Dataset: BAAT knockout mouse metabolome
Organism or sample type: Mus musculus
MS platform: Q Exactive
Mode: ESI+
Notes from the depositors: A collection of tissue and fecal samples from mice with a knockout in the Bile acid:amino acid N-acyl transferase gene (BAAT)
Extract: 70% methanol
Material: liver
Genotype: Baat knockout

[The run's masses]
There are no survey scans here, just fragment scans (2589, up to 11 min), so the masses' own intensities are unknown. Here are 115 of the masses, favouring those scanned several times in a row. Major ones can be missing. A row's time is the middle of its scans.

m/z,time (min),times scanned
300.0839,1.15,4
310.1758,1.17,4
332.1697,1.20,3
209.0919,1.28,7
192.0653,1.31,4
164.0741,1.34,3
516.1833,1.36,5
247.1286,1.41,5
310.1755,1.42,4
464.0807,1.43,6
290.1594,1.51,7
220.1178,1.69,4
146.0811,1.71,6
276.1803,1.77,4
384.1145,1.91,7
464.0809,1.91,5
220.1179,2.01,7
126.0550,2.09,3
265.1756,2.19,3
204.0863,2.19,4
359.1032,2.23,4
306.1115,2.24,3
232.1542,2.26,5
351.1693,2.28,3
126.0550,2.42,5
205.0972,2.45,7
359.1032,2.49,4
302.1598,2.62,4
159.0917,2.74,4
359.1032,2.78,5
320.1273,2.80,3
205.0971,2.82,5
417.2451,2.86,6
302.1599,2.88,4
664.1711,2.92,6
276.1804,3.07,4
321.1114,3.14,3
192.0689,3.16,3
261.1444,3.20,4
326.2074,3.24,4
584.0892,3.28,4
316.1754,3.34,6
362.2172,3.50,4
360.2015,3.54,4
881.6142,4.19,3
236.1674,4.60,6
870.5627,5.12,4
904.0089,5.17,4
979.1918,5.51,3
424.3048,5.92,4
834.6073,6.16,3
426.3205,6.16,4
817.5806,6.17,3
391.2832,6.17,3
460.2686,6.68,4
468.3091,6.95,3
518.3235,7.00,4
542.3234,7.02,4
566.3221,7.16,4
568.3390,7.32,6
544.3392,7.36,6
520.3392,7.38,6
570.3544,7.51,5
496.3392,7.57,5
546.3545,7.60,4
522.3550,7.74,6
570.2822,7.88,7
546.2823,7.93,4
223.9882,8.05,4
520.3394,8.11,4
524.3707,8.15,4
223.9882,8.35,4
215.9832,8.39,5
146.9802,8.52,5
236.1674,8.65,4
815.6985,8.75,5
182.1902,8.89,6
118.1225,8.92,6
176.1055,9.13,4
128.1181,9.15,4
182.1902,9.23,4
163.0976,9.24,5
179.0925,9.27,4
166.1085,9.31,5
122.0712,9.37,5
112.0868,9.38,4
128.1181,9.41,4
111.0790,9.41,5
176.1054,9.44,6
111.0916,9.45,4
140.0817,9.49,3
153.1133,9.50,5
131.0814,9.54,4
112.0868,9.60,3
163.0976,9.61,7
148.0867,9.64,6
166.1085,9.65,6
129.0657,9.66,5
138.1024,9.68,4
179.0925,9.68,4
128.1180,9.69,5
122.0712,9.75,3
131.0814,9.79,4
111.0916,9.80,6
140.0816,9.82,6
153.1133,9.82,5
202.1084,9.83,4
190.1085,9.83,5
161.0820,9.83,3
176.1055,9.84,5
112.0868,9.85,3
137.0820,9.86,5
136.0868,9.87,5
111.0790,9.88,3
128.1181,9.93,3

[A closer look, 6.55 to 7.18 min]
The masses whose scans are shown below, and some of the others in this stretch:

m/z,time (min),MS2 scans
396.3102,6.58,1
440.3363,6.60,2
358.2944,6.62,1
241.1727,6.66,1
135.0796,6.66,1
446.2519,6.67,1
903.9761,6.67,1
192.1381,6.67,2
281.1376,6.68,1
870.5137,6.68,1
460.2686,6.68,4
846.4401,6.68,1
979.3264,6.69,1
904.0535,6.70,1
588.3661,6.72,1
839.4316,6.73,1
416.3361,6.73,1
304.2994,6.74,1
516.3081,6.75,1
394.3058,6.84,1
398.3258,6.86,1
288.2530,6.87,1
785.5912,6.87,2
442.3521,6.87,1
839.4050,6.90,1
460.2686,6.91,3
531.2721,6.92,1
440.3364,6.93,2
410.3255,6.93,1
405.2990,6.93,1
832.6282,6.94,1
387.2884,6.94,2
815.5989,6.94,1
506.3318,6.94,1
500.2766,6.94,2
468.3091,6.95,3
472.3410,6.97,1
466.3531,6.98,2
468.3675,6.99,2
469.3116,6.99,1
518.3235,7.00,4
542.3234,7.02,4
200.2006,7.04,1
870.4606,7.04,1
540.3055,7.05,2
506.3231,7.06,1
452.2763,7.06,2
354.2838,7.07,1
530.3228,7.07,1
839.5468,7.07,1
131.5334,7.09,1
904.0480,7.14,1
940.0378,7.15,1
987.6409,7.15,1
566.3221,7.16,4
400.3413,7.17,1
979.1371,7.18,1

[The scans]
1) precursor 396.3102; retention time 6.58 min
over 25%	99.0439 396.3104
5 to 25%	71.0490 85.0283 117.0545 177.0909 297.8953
Composition C23H42NO4+; not identified further. Estimated probability 0.99.
Assigned peaks:
- m/z 71.0490 C4H7O+
- m/z 85.0283 C4H5O2+
- m/z 99.0439 C5H7O2+
- m/z 117.0545 C5H9O3+
- m/z 177.0909 C11H13O2+
- m/z 396.3104 C23H42NO4+ precursor

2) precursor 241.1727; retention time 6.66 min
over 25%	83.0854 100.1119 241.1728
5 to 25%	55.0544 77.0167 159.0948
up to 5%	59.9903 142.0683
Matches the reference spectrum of N,N'-Dicyclohexylthiourea. Formula C13H24N2S, ion [M+H]+, structure S=C(NC1CCCCC1)NC1CCCCC1.
Assigned peaks:
- m/z 55.0544 C4H7+
- m/z 59.9903 CH2NS+
- m/z 83.0854 C6H11+
- m/z 100.1119 C6H14N+
- m/z 142.0683 C7H12NS+ (loss of C6H13N)
- m/z 159.0948 C7H15N2S+ (loss of C6H10)
- m/z 241.1728 C13H25N2S+ precursor

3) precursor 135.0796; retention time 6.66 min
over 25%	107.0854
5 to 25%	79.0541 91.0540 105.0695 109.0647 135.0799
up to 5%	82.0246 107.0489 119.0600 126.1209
Composition C9H11O+; not identified further. Possibly formed in the source. Estimated probability 1.00.
Assigned peaks:
- m/z 79.0541 C6H7+ (loss of C3H4O)
- m/z 91.0540 C7H7+ (loss of C2H4O)
- m/z 105.0695 C8H9+ (loss of CH2O)
- m/z 107.0489 C7H7O+ (loss of C2H4)
- m/z 107.0854 C8H11+ (loss of CO)
- m/z 109.0647 C7H9O+ (loss of C2H2)
- m/z 135.0799 C9H11O+ precursor

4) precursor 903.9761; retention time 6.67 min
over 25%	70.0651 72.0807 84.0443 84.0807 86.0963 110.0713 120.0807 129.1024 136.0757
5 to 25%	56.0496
Low-mass fragments fit 136.0757 C8H10NO+, 129.1024 C6H13N2O+, 120.0807 C8H10N+, 110.0713 C5H8N3+, 86.0963 C5H12N+, 84.0807 C5H10N+, 84.0443 C4H6NO+, 72.0807 C4H10N+, 70.0651 C4H8N+, 56.0496 C3H6N+. Often a marker: 136.0757 (tyrosine immonium), 120.0807 (phenylalanine immonium), 110.0713 (histidine immonium); isomers are possible. No confident formula. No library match.

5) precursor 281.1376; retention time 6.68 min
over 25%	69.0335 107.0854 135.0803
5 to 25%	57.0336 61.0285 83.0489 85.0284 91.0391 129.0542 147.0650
Composition C15H21O5+; not identified further. Estimated probability 1.00.
Structure candidates for C15H22O6 [M+H-H2O]+, most likely first:
- 27% Cc1ccc(C2OC(CO)C(O)C(C(O)CO)O2)cc1C
- 9% Cc1ccc(C2OCC(O)C(C(O)C(O)CO)O2)cc1C
- 7% Cc1ccc(C2OCC(O)C(C(O)C(O)CO)O2)c(C)c1
- 57% none of these
Assigned peaks:
- m/z 57.0336 C3H5O+
- m/z 61.0285 C2H5O2+
- m/z 69.0335 C4H5O+
- m/z 83.0489 C5H7O+
- m/z 85.0284 C4H5O2+
- m/z 91.0391 C3H7O3+
- m/z 107.0854 C8H11+
- m/z 129.0542 C6H9O3+
- m/z 135.0803 C9H11O+
- m/z 147.0650 C6H11O4+

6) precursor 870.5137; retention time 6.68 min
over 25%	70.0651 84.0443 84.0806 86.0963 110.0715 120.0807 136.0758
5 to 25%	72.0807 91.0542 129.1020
Low-mass fragments fit 136.0758 C8H10NO+, 129.1020 C6H13N2O+, 120.0807 C8H10N+, 91.0542 C7H7+, 86.0963 C5H12N+, 84.0806 C5H10N+, 84.0443 C4H6NO+, 72.0807 C4H10N+, 70.0651 C4H8N+. Often a marker: 136.0758 (tyrosine immonium), 120.0807 (phenylalanine immonium), 91.0542 (benzyl or tropylium); isomers are possible. No confident formula. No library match.

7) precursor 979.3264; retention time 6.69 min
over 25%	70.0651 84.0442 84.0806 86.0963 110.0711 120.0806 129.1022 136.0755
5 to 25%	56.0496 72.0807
Low-mass fragments fit 136.0755 C8H10NO+, 129.1022 C6H13N2O+, 120.0806 C8H10N+, 110.0711 C5H8N3+, 86.0963 C5H12N+, 84.0806 C5H10N+, 84.0442 C4H6NO+, 72.0807 C4H10N+, 70.0651 C4H8N+, 56.0496 C3H6N+. Often a marker: 136.0755 (tyrosine immonium), 120.0806 (phenylalanine immonium), 110.0711 (histidine immonium); isomers are possible. No confident formula. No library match.

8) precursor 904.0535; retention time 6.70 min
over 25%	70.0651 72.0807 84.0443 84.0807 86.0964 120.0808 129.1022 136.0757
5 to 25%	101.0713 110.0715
Low-mass fragments fit 136.0757 C8H10NO+, 129.1022 C6H13N2O+, 120.0808 C8H10N+, 101.0713 C4H9N2O+, 86.0964 C5H12N+, 84.0807 C5H10N+, 84.0443 C4H6NO+, 72.0807 C4H10N+, 70.0651 C4H8N+. Often a marker: 136.0757 (tyrosine immonium), 120.0808 (phenylalanine immonium), 86.0964 (leucine or isoleucine immonium); isomers are possible. No confident formula. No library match.

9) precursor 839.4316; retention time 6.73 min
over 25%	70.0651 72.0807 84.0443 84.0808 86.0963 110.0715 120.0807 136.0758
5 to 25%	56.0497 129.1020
Low-mass fragments fit 136.0758 C8H10NO+, 129.1020 C6H13N2O+, 120.0807 C8H10N+, 86.0963 C5H12N+, 84.0808 C5H10N+, 84.0443 C4H6NO+, 72.0807 C4H10N+, 70.0651 C4H8N+, 56.0497 C3H6N+. Often a marker: 136.0758 (tyrosine immonium), 120.0807 (phenylalanine immonium), 86.0963 (leucine or isoleucine immonium); isomers are possible. No confident formula. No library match.

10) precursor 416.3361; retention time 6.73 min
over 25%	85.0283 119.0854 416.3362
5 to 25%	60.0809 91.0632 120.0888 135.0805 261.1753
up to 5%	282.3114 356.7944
[M+H]+ of CAR 16:0;O, C23H45NO5 (rule-based lipid annotation).
Assigned peaks:
- m/z 60.0809 C3H10N+
- m/z 85.0283 C4H5O2+
- m/z 119.0854 C9H11+
- m/z 135.0805 C9H11O+
- m/z 416.3362 C23H46NO5+ precursor

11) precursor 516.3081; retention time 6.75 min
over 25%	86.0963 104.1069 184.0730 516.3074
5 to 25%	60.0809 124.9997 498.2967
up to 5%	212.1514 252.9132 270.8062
LPC 18:4, C26H46NO7P, [M+H]+; lysophosphatidylcholine by its class-specific fragments.
Assigned peaks:
- m/z 60.0809 C3H10N+
- m/z 86.0963 C5H12N+
- m/z 104.1069 C5H14NO+
- m/z 124.9997 C2H6O4P+
- m/z 184.0730 C5H15NO4P+
- m/z 498.2967 C26H45NO6P+ (loss of H2O)
- m/z 516.3074 C26H47NO7P+ precursor

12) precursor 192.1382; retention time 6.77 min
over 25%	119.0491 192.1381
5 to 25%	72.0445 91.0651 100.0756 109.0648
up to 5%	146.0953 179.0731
Composition C12H18NO+; not identified further. Estimated probability 1.00. Class: Benzene and substituted derivatives.
Assigned peaks:
- m/z 72.0445 C3H6NO+
- m/z 100.0756 C5H10NO+ (loss of C7H8)
- m/z 109.0648 C7H9O+ (loss of C5H9N)
- m/z 119.0491 C8H7O+ (loss of C4H11N)
- m/z 192.1381 C12H18NO+ precursor

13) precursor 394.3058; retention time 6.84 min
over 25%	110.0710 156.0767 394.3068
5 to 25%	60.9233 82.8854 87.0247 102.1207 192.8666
Likely C16:0 N-Acyl Histidine, CCCCCCCCCCCCCCCC(=O)NC(Cc1cnc[nH]1)C(=O)O or a close isomer (C22H39N3O3, [M+H]+). Estimated probability 0.79. Class: Carboxylic acids and derivatives.
Structure candidates for C22H39N3O3 [M+H]+, most likely first:
- 24% C16:0 N-Acyl Histidine, CCCCCCCCCCCCCCCC(=O)NC(Cc1cnc[nH]1)C(=O)O
- 76% none of these
Assigned peaks:
- m/z 110.0710 C5H8N3+
- m/z 156.0767 C6H10N3O2+
- m/z 394.3068 C22H40N3O3+ precursor

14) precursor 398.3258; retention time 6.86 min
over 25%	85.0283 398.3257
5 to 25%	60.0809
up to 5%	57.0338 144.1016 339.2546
Fragments are those of a acylcarnitine. Mass fits CAR 16:1, C23H43NO4, as [M+H]+.
Assigned peaks:
- m/z 60.0809 C3H10N+
- m/z 85.0283 C4H5O2+
- m/z 398.3257 C23H44NO4+ precursor

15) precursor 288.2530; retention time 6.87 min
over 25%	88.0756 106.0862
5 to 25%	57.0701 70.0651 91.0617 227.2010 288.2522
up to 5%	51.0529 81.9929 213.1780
Neutral formula C16H33NO3 ([M+H]+); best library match Lauryl diethanolamide, SMILES CCCCCCCCCCCC(=O)N(CCO)CCO. Branching and double-bond position are not determined by this spectrum.
Assigned peaks:
- m/z 57.0701 C4H9+
- m/z 70.0651 C4H8N+
- m/z 88.0756 C4H10NO+
- m/z 106.0862 C4H12NO2+
- m/z 227.2010 C14H27O2+ (loss of C2H7NO)
- m/z 288.2522 C16H34NO3+ precursor

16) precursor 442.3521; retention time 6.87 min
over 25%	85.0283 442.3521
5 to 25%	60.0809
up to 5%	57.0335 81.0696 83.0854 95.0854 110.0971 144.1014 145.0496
Lipid: CAR 18:1;O (C25H47NO5, [M+H]+).
Assigned peaks:
- m/z 60.0809 C3H10N+
- m/z 85.0283 C4H5O2+
- m/z 95.0854 C7H11+
- m/z 144.1014 C7H14NO2+
- m/z 145.0496 C6H9O4+
- m/z 442.3521 C25H48NO5+ precursor

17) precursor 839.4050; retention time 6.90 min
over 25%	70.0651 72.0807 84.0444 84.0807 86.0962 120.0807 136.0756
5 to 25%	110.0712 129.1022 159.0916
Low-mass fragments fit 159.0916 C10H11N2+, 136.0756 C8H10NO+, 129.1022 C6H13N2O+, 120.0807 C8H10N+, 110.0712 C5H8N3+, 86.0962 C5H12N+, 84.0807 C5H10N+, 84.0444 C4H6NO+, 72.0807 C4H10N+, 70.0651 C4H8N+. Often a marker: 159.0916 (tryptophan immonium), 136.0756 (tyrosine immonium), 120.0807 (phenylalanine immonium); isomers are possible. No confident formula. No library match.

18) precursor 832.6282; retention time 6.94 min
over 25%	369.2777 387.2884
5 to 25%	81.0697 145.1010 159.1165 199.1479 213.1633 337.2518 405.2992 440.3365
Low-mass fragments fit 159.1165 C12H15+, 145.1010 C11H13+, 81.0697 C6H9+. No confident formula. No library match.

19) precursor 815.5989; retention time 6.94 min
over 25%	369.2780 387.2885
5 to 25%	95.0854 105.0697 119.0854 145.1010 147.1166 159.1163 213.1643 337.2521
Low-mass fragments fit 159.1163 C12H15+, 147.1166 C11H15+, 145.1010 C11H13+, 119.0854 C9H11+, 105.0697 C8H9+, 95.0854 C7H11+. No confident formula. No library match.

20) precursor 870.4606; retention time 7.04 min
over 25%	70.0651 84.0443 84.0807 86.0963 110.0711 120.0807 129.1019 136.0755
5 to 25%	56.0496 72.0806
Low-mass fragments fit 136.0755 C8H10NO+, 129.1019 C6H13N2O+, 120.0807 C8H10N+, 110.0711 C5H8N3+, 86.0963 C5H12N+, 84.0807 C5H10N+, 84.0443 C4H6NO+, 72.0806 C4H10N+, 70.0651 C4H8N+, 56.0496 C3H6N+. Often a marker: 136.0755 (tyrosine immonium), 120.0807 (phenylalanine immonium), 110.0711 (histidine immonium); isomers are possible. No confident formula. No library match.

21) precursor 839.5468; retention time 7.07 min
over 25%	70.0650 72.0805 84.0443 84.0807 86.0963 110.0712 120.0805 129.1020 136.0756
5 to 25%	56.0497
Low-mass fragments fit 136.0756 C8H10NO+, 129.1020 C6H13N2O+, 120.0805 C8H10N+, 110.0712 C5H8N3+, 86.0963 C5H12N+, 84.0807 C5H10N+, 84.0443 C4H6NO+, 72.0805 C4H10N+, 70.0650 C4H8N+, 56.0497 C3H6N+. Often a marker: 136.0756 (tyrosine immonium), 120.0805 (phenylalanine immonium), 110.0712 (histidine immonium); isomers are possible. No confident formula. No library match.

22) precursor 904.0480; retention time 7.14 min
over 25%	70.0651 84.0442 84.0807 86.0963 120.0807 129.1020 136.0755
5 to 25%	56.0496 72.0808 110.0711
Low-mass fragments fit 136.0755 C8H10NO+, 129.1020 C6H13N2O+, 120.0807 C8H10N+, 110.0711 C5H8N3+, 86.0963 C5H12N+, 84.0807 C5H10N+, 84.0442 C4H6NO+, 72.0808 C4H10N+, 70.0651 C4H8N+, 56.0496 C3H6N+. Often a marker: 136.0755 (tyrosine immonium), 120.0807 (phenylalanine immonium), 110.0711 (histidine immonium); isomers are possible. No confident formula. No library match.

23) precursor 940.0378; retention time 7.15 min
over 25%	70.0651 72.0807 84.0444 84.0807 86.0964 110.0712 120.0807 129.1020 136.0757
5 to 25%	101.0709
Low-mass fragments fit 136.0757 C8H10NO+, 129.1020 C6H13N2O+, 120.0807 C8H10N+, 110.0712 C5H8N3+, 101.0709 C4H9N2O+, 86.0964 C5H12N+, 84.0807 C5H10N+, 84.0444 C4H6NO+, 72.0807 C4H10N+, 70.0651 C4H8N+. Often a marker: 136.0757 (tyrosine immonium), 120.0807 (phenylalanine immonium), 110.0712 (histidine immonium); isomers are possible. No confident formula. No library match.

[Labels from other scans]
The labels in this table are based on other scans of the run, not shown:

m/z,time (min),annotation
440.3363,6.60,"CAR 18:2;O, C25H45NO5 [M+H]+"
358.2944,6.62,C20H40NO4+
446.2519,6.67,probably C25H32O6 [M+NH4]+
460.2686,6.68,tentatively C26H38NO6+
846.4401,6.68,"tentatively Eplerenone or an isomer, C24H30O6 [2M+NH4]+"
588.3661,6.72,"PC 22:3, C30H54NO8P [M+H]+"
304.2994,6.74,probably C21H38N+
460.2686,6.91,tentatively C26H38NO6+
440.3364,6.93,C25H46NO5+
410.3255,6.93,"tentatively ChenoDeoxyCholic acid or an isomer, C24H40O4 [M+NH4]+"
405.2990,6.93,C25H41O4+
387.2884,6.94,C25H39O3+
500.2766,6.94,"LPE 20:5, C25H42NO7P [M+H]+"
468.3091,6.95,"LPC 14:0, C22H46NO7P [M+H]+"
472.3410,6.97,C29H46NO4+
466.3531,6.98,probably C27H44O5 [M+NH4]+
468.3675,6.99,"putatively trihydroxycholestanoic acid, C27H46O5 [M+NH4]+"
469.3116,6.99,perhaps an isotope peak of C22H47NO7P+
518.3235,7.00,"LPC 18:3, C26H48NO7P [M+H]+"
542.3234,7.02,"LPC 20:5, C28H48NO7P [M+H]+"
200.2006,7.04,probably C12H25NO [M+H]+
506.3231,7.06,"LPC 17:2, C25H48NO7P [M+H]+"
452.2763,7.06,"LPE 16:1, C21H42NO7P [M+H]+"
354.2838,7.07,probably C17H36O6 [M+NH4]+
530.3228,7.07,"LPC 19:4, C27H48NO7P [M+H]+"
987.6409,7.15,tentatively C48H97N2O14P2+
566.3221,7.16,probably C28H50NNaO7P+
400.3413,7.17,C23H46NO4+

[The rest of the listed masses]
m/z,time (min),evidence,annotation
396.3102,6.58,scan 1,C23H42NO4+
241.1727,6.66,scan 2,"putatively N,N'-Dicyclohexylthiourea, C13H24N2S [M+H]+, usually a lab contaminant"
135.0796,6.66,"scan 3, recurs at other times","C9H11O+ (perhaps background, or a peak's tail)"
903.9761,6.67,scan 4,unknown
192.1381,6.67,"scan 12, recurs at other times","C12H18NO+ (perhaps background, or a peak's tail)"
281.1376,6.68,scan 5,C15H21O5+
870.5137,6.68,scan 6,unknown
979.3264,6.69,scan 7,unknown
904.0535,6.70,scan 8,unknown
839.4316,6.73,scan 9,unknown
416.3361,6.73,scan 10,"CAR 16:0;O, C23H45NO5 [M+H]+"
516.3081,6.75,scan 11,"LPC 18:4, C26H46NO7P [M+H]+"
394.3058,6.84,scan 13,"likely C16:0 N-Acyl Histidine or an isomer, C22H39N3O3 [M+H]+"
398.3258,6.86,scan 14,"CAR 16:1, C23H43NO4 [M+H]+"
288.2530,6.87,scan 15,"putatively Lauryl diethanolamide or an isomer, C16H33NO3 [M+H]+, usually a lab contaminant"
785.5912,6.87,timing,probably [2M+H]+ of the molecule that gives 410.3255 (tentatively ChenoDeoxyCholic acid or an isomer)
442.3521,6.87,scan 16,"CAR 18:1;O, C25H47NO5 [M+H]+"
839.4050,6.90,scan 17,unknown
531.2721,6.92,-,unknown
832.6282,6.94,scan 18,unknown
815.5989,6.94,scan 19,unknown
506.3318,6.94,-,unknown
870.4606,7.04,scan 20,unknown
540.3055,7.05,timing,probably [M+Na]+ of the molecule that gives 518.3235 (LPC 18:3)
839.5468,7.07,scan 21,unknown
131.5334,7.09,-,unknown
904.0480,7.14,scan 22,unknown
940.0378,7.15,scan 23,unknown
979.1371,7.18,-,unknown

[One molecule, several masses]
- At 6.93 min, 2 masses probably come from one molecule, tentatively ChenoDeoxyCholic acid or an isomer (C24H40O4): 410.3255 [M+NH4]+ and 785.5912 [2M+H]+.
- At 7.00 min, 2 masses probably come from one molecule, LPC 18:3 (C26H48NO7P): 518.3235 [M+H]+ and 540.3055 [M+Na]+.